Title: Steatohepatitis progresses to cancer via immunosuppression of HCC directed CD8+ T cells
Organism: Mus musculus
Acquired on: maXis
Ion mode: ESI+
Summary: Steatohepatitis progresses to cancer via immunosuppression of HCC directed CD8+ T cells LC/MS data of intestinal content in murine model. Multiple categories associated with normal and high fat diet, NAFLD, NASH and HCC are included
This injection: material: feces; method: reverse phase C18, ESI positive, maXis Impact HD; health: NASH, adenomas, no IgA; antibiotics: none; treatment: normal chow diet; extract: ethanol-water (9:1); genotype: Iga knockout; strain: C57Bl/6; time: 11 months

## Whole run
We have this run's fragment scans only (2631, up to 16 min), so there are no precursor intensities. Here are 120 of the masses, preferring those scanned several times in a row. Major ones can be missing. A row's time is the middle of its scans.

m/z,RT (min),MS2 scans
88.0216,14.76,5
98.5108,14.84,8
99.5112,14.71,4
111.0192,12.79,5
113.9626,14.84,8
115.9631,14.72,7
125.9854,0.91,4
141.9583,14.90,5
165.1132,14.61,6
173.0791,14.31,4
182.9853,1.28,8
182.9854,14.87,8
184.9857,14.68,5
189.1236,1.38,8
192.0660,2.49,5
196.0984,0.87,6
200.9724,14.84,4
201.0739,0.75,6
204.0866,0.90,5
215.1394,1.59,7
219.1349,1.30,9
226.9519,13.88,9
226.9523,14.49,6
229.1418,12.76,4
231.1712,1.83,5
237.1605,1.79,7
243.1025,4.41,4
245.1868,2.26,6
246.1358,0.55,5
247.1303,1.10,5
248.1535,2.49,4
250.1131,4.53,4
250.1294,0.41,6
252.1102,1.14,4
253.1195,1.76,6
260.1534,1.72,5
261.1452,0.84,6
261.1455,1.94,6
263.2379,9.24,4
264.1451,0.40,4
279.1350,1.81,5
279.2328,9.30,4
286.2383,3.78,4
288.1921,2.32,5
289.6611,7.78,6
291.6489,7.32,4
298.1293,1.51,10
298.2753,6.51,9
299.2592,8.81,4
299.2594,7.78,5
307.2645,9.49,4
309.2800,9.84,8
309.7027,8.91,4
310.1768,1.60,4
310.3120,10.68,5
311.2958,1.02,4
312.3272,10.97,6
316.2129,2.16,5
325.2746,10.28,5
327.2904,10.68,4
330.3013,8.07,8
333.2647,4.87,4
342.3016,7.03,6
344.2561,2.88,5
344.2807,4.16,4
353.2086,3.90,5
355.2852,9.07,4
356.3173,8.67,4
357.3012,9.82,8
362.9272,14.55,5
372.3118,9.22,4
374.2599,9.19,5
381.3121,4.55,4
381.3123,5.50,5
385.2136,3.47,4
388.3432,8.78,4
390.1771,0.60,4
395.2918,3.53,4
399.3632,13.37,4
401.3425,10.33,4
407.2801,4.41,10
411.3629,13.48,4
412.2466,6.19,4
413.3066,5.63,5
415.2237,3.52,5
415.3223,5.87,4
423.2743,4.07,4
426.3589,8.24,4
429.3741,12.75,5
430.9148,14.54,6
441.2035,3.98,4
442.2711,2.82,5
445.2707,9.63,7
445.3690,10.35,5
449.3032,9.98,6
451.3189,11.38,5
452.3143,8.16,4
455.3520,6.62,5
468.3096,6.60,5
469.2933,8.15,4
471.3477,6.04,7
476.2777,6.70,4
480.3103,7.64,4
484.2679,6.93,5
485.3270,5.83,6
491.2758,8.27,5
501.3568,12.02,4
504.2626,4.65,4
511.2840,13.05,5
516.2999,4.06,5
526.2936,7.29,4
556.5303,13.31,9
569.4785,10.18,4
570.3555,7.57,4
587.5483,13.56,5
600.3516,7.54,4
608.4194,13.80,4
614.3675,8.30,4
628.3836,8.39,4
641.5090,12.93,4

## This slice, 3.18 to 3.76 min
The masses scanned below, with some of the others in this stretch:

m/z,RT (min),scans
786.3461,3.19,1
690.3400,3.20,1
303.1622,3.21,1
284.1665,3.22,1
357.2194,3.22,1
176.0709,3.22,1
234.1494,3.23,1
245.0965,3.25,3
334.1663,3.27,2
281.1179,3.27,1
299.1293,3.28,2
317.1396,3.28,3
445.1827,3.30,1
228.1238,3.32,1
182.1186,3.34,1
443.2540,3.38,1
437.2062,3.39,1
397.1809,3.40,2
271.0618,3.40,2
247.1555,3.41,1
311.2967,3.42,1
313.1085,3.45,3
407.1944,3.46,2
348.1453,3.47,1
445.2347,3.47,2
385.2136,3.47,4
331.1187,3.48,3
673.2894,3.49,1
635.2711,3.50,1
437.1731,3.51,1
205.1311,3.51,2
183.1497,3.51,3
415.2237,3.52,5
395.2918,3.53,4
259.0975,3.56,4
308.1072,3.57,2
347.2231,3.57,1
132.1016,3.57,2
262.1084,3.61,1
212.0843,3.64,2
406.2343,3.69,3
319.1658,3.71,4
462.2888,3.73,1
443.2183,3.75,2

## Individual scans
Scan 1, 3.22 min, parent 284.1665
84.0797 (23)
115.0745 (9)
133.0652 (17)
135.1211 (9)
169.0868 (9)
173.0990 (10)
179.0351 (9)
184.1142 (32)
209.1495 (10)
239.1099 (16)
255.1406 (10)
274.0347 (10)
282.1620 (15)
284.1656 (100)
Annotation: Tentative composition C18H22NO2+. This scan alone may not settle the call.

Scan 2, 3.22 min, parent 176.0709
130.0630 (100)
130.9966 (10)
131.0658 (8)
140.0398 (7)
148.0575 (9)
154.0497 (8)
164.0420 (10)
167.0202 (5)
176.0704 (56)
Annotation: Ion formula C10H10NO2+; adduct and structure open. This scan alone may not settle the call.

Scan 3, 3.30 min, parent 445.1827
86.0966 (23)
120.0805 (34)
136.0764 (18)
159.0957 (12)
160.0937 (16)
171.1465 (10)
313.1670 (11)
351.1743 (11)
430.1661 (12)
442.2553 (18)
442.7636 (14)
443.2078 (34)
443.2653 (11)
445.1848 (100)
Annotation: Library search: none. No confident formula. Low-mass fragments fit 120.0805 C8H10N+, 86.0966 C5H12N+. Often a marker: 120.0805 (phenylalanine immonium), 86.0966 (leucine or isoleucine immonium); isomers are possible.

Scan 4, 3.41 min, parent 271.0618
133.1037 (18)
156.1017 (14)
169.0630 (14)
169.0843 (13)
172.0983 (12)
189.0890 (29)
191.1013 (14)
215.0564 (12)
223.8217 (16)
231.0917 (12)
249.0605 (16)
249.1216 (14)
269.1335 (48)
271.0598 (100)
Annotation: Tentative composition C15H11O5+. This scan alone may not settle the call. Much of the strong signal is not assigned to this ion.

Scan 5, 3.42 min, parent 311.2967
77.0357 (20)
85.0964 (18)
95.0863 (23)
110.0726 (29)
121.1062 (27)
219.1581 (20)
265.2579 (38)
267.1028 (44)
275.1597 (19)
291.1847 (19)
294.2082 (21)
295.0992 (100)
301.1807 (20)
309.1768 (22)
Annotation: Tentative composition C20H39O2+. This scan alone may not settle the call. Much of the strong signal is not assigned to this ion.

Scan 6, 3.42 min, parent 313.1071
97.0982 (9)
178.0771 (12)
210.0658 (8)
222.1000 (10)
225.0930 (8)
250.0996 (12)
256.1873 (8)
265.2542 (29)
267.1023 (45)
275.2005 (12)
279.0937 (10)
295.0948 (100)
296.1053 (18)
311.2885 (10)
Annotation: Ion C18H17O5+, likely [M+H]+ of C18H16O5; structure open.
Peaks: 178.0771 = C14H10+•; 250.0996 = C17H14O2+•; 267.1023 = C17H15O3+ (loss of CH2O2); 295.0948 = C18H15O4+ (loss of H2O)

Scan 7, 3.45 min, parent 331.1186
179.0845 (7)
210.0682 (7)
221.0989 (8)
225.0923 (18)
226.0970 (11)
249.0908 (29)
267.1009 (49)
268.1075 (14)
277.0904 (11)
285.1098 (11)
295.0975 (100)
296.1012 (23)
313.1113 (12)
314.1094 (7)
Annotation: Ion formula C18H19O6+; adduct and structure open. This scan alone may not settle the call.

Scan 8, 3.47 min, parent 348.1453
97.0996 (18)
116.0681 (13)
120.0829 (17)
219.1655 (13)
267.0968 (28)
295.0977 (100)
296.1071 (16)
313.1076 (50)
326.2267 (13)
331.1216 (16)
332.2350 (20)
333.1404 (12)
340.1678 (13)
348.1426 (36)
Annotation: Tentative composition C18H22NO6+.

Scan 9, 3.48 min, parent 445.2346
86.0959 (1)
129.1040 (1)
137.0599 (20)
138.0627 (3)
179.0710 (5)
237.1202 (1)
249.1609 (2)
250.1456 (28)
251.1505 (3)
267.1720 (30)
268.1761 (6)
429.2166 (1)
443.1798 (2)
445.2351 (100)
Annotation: Ion formula C24H33N2O6+; adduct and structure open. Likely class: Phenols.
Peaks: 86.0959 = C5H12N+; 137.0599 = C8H9O2+; 250.1456 = C17H18N2+•; 445.2351 = C24H33N2O6+ precursor

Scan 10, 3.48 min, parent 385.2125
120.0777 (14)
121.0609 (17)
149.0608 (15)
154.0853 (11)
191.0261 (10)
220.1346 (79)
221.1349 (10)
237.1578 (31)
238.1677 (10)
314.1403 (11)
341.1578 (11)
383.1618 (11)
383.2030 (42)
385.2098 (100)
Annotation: Tentative composition C22H29N2O4+.

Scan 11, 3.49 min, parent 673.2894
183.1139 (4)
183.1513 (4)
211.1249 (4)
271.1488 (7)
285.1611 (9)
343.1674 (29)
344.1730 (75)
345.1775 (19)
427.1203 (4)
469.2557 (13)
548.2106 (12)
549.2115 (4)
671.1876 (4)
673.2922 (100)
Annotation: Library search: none. No confident formula.

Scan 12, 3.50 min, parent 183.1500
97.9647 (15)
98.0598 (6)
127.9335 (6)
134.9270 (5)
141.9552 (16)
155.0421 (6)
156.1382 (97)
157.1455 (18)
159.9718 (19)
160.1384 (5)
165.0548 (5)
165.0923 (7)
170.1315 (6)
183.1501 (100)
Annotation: Ion C10H19N2O+, likely [M+H]+ of C10H18N2O; structure open. This scan alone may not settle the call.
Peaks: 98.0598 = C5H8NO+ (loss of C5H11N); 156.1382 = C9H18NO+ (loss of HCN); 183.1501 = C10H19N2O+ precursor

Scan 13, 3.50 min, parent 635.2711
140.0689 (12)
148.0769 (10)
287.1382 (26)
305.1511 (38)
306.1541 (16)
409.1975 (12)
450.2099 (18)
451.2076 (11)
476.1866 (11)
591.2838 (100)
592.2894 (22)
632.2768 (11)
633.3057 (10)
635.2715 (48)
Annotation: Ion C33H39N4O9+, likely [M+H]+ of C33H38N4O9; structure open. This scan alone may not settle the call.
Possible structures for C33H38N4O9 [M+H]+ (probability): 0.10 CCC1=C(C(=O)O)C(=CC2=NC(=Cc3[nH]c(CC4NC(=O)C(C)=C4C(C)O)c(C)c3CCC(=O)O)C(CCC(=O)O)=C2C)NC1=O (in silico); 0.90 something else
Peaks: 140.0689 = C5H8N4O+•; 287.1382 = C16H19N2O3+; 305.1511 = C19H19N3O+•; 409.1975 = C20H29N2O7+; 450.2099 = C23H32NO8+; 451.2076 = C22H31N2O8+; 476.1866 = C31H26NO4+; 635.2715 = C33H39N4O9+ precursor

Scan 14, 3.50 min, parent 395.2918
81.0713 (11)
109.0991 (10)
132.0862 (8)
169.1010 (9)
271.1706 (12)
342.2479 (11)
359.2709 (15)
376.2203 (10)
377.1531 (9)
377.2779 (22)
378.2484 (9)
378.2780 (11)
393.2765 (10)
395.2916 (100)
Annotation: Tentative composition C22H39N2O4+. This scan alone may not settle the call.

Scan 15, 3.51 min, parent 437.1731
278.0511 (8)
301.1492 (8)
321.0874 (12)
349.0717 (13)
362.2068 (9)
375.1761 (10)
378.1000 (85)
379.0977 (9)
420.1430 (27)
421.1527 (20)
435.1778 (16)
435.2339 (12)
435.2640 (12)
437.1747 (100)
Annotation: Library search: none. No confident formula. Losses from the precursor: NH3 to 420.1430.

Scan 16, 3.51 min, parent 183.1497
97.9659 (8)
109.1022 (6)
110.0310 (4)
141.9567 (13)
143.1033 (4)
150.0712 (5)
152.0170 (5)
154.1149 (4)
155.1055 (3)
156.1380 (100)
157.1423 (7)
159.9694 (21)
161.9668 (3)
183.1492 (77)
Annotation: Ion C10H19N2O+, likely [M+H]+ of C10H18N2O; structure open. This scan alone may not settle the call.
Peaks: 156.1380 = C9H18NO+ (loss of HCN); 183.1492 = C10H19N2O+ precursor

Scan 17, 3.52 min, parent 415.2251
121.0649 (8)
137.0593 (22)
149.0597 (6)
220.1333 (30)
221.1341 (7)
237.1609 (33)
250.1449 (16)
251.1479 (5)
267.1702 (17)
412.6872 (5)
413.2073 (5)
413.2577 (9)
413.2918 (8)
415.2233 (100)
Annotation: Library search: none. No confident formula. Low-mass fragments fit 121.0649 C8H9O+.

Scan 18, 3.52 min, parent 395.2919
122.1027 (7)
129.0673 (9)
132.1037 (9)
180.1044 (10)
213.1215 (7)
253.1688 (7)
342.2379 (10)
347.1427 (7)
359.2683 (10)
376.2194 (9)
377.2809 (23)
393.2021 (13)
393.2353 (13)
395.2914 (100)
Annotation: Tentative composition C22H39N2O4+. This scan alone may not settle the call.

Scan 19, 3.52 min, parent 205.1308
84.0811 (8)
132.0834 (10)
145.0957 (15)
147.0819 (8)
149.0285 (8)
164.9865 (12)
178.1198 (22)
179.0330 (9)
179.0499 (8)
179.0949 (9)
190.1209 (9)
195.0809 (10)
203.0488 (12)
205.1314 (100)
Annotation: Comes out with scan 12, and together they fit one molecule, C10H18N2O, as [M+H]+ there and [M+Na]+ here. That would make the ion C10H18N2NaO+.

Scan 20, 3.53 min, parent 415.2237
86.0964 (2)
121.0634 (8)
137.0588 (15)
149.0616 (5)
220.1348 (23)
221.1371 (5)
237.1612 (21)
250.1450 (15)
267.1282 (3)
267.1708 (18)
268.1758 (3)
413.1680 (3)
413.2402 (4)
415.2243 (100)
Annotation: Tentative composition C23H31N2O5+. This scan alone may not settle the call.

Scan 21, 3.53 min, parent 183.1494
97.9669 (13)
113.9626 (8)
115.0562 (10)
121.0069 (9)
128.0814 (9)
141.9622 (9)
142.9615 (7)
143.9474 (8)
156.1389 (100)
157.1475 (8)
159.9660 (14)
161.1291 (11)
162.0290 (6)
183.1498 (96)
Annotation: Ion C10H19N2O+, likely [M+H]+ of C10H18N2O; structure open. This scan alone may not settle the call.
Peaks: 156.1389 = C9H18NO+ (loss of HCN); 183.1498 = C10H19N2O+ precursor

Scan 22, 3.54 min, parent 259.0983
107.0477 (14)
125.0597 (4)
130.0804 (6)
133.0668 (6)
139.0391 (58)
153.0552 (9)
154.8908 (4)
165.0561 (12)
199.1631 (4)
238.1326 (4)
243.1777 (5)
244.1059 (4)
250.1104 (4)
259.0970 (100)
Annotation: Ion C15H15O4+, likely [M+H]+ of C15H14O4; structure open. This scan alone may not settle the call.
Possible structures for C15H14O4 [M+H]+ (probability): 0.10 O=C1CCC2=C(C1)OCC(c1ccc(O)cc1)C2=O; 0.04 Epidistenin, Oc1cc(O)c2c(c1)OC(c1ccccc1)C(O)C2; 0.86 something else
Peaks: 125.0597 = C7H9O2+; 139.0391 = C7H7O3+; 153.0552 = C8H9O3+; 259.0970 = C15H15O4+ precursor

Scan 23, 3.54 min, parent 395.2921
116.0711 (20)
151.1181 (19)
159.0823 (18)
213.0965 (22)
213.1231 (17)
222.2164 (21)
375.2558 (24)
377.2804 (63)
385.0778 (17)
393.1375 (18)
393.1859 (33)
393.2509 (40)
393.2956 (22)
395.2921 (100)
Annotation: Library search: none. No confident formula. Losses from the precursor: H2O to 377.2804. Low-mass fragments fit 116.0711 C5H10NO2+.

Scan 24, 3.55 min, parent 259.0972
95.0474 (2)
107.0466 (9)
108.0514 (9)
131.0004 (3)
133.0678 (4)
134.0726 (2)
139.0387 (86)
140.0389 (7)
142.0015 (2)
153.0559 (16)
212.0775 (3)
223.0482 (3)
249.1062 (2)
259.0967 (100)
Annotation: Ion C15H15O4+, likely [M+H]+ of C15H14O4; structure open. This scan alone may not settle the call.
Possible structures for C15H14O4 [M+H]+ (probability): 0.11 O=C1CCC2=C(C1)OCC(c1ccc(O)cc1)C2=O; 0.04 Epidistenin, Oc1cc(O)c2c(c1)OC(c1ccccc1)C(O)C2; 0.85 something else
Peaks: 139.0387 = C7H7O3+; 259.0967 = C15H15O4+ precursor

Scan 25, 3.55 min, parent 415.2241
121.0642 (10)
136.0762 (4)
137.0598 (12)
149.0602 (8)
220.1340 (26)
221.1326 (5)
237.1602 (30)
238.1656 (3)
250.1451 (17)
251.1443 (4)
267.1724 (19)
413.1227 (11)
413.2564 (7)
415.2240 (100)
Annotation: Tentative composition C23H31N2O5+.
Peaks: 121.0642 = C8H9O+; 136.0762 = C8H10NO+; 137.0598 = C8H9O2+; 149.0602 = C9H9O2+; 221.1326 = C17H17+; 237.1602 = C13H21N2O2+; 250.1451 = C17H18N2+•; 267.1724 = C19H23O+; 415.2240 = C23H31N2O5+ precursor

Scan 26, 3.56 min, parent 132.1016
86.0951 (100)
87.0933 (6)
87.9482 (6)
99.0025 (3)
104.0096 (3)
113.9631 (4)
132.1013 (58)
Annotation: Ion formula C6H14NO2+; adduct and structure open. This scan alone may not settle the call.

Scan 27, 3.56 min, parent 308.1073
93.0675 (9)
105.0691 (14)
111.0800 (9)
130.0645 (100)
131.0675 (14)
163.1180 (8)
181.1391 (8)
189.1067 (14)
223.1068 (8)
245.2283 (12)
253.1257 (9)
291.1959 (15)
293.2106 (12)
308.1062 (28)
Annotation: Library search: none. Tentative formulas, best first: C14H18N3O3S+, score 0.09. Low-mass fragments fit 130.0645 C9H8N+, 105.0691 C8H9+. Often a marker: 130.0645 (indole methylene); isomers are possible.

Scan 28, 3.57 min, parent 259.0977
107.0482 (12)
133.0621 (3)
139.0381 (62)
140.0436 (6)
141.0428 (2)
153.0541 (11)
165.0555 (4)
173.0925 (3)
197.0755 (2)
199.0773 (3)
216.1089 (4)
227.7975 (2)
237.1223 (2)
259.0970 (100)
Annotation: Ion C15H15O4+, likely [M+H]+ of C15H14O4; structure open. This scan alone may not settle the call.
Possible structures for C15H14O4 [M+H]+ (probability): 0.11 O=C1CCC2=C(C1)OCC(c1ccc(O)cc1)C2=O; 0.04 Epidistenin, Oc1cc(O)c2c(c1)OC(c1ccccc1)C(O)C2; 0.85 something else
Peaks: 107.0482 = C7H7O+; 139.0381 = C7H7O3+; 153.0541 = C8H9O3+; 259.0970 = C15H15O4+ precursor

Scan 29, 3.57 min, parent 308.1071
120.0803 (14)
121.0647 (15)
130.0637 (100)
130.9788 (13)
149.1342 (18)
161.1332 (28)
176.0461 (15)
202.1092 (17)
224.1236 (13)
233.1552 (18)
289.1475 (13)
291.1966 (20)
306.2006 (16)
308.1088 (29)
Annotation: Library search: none. No confident formula. Low-mass fragments fit 121.0647 C8H9O+, 120.0803 C8H10N+.

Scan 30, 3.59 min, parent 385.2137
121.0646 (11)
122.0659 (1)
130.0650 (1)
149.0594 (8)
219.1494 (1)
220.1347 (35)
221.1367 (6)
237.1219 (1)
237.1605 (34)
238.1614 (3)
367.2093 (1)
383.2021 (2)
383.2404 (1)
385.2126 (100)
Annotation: Ion formula C22H29N2O4+; adduct and structure open. This scan alone may not settle the call.
Peaks: 121.0646 = C8H9O+; 149.0594 = C9H9O2+; 237.1605 = C13H21N2O2+; 385.2126 = C22H29N2O4+ precursor

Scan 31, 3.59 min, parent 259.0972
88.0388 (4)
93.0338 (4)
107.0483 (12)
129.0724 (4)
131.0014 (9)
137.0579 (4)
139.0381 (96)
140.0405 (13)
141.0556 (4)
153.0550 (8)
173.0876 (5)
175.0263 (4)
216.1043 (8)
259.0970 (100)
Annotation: Ion C15H15O4+, likely [M+H]+ of C15H14O4; structure open.
Possible structures for C15H14O4 [M+H]+ (probability): 0.08 O=C1CCC2=C(C1)OCC(c1ccc(O)cc1)C2=O; 0.05 O=C(CCc1c(O)cc(O)cc1O)c1ccccc1; 0.04 Apigeniflavan, Oc1ccc(C2CCc3c(O)cc(O)cc3O2)cc1; 0.83 something else
Peaks: 93.0338 = C6H5O+; 107.0483 = C7H7O+; 139.0381 = C7H7O3+; 153.0550 = C8H9O3+; 259.0970 = C15H15O4+ precursor

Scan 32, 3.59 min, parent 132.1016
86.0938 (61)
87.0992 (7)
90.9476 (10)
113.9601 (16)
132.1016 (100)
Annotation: Ion formula C6H14NO2+; adduct and structure open. This scan alone may not settle the call.

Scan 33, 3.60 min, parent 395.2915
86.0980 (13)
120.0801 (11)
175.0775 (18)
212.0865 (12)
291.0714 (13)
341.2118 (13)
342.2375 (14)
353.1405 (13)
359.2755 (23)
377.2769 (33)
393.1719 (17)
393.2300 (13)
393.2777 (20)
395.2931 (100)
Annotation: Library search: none. No confident formula. Low-mass fragments fit 120.0801 C8H10N+. Often a marker: 120.0801 (phenylalanine immonium); isomers are possible.

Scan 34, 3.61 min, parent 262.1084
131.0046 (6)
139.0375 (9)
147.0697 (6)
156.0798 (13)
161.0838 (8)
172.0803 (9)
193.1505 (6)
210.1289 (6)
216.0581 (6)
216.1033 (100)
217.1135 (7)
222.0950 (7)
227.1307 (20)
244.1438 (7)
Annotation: Tentative composition C14H16NO4+.

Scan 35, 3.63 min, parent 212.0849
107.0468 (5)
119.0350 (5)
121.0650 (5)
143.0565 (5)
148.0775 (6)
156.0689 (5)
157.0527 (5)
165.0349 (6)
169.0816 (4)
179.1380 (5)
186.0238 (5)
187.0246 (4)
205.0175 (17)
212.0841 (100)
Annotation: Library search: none. No confident formula. Low-mass fragments fit 121.0650 C8H9O+.

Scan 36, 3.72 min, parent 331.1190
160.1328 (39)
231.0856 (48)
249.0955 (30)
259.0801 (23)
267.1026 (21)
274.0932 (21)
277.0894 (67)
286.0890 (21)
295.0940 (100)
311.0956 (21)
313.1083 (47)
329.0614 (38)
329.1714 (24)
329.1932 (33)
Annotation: Tentative composition C18H19O6+. Much of the strong signal is not assigned to this ion.

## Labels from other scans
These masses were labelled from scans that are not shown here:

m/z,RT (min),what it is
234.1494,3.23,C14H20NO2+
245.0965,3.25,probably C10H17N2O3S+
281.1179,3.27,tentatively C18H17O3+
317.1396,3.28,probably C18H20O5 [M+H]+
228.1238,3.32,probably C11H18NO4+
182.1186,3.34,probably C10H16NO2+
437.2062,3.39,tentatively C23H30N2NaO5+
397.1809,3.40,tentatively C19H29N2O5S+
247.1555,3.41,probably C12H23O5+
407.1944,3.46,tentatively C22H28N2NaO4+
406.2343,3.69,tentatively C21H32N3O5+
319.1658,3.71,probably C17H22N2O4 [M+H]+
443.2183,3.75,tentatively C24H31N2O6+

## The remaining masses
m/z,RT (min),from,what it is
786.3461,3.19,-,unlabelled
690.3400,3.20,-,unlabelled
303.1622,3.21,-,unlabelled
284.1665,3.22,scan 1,tentatively C18H22NO2+
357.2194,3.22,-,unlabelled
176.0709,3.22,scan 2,probably C10H10NO2+
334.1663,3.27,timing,probably [M+NH4]+ of the molecule that gives 317.1396 (C18H20O5)
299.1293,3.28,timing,probably [M+H-H2O]+ of the molecule that gives 317.1396 (C18H20O5)
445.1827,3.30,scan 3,unlabelled
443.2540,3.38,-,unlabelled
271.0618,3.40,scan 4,tentatively C15H11O5+ (the spectrum may be mixed)
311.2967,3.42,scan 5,tentatively C20H39O2+ (the spectrum may be mixed)
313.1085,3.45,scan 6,probably C18H16O5 [M+H]+
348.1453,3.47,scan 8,tentatively C18H22NO6+
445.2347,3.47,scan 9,C24H33N2O6+
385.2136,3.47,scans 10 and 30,tentatively C22H29N2O4+
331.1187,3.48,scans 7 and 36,probably C18H19O6+
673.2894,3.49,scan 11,unlabelled
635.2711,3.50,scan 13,probably C33H38N4O9 [M+H]+
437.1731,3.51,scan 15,unlabelled
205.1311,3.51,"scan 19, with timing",probably [M+Na]+ of the molecule that gives 183.1497 (C10H18N2O)
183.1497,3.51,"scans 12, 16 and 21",probably C10H18N2O [M+H]+
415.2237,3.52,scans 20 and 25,tentatively C23H31N2O5+
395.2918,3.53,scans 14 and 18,tentatively C22H39N2O4+
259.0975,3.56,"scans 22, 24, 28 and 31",probably C15H14O4 [M+H]+
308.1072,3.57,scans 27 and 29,unlabelled
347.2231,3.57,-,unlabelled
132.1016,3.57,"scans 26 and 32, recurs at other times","probably C6H14NO2+ (perhaps background, or a peak's tail)"
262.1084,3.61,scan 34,tentatively C14H16NO4+
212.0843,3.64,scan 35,unlabelled
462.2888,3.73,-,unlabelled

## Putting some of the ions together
- At 3.28 min, 3 masses probably come from one molecule, C18H20O5: 317.1396 [M+H]+, 334.1663 [M+NH4]+ and 299.1293 [M+H-H2O]+.
- At 3.51 min, 2 masses probably come from one molecule, C10H18N2O: 183.1497 [M+H]+ and 205.1311 [M+Na]+.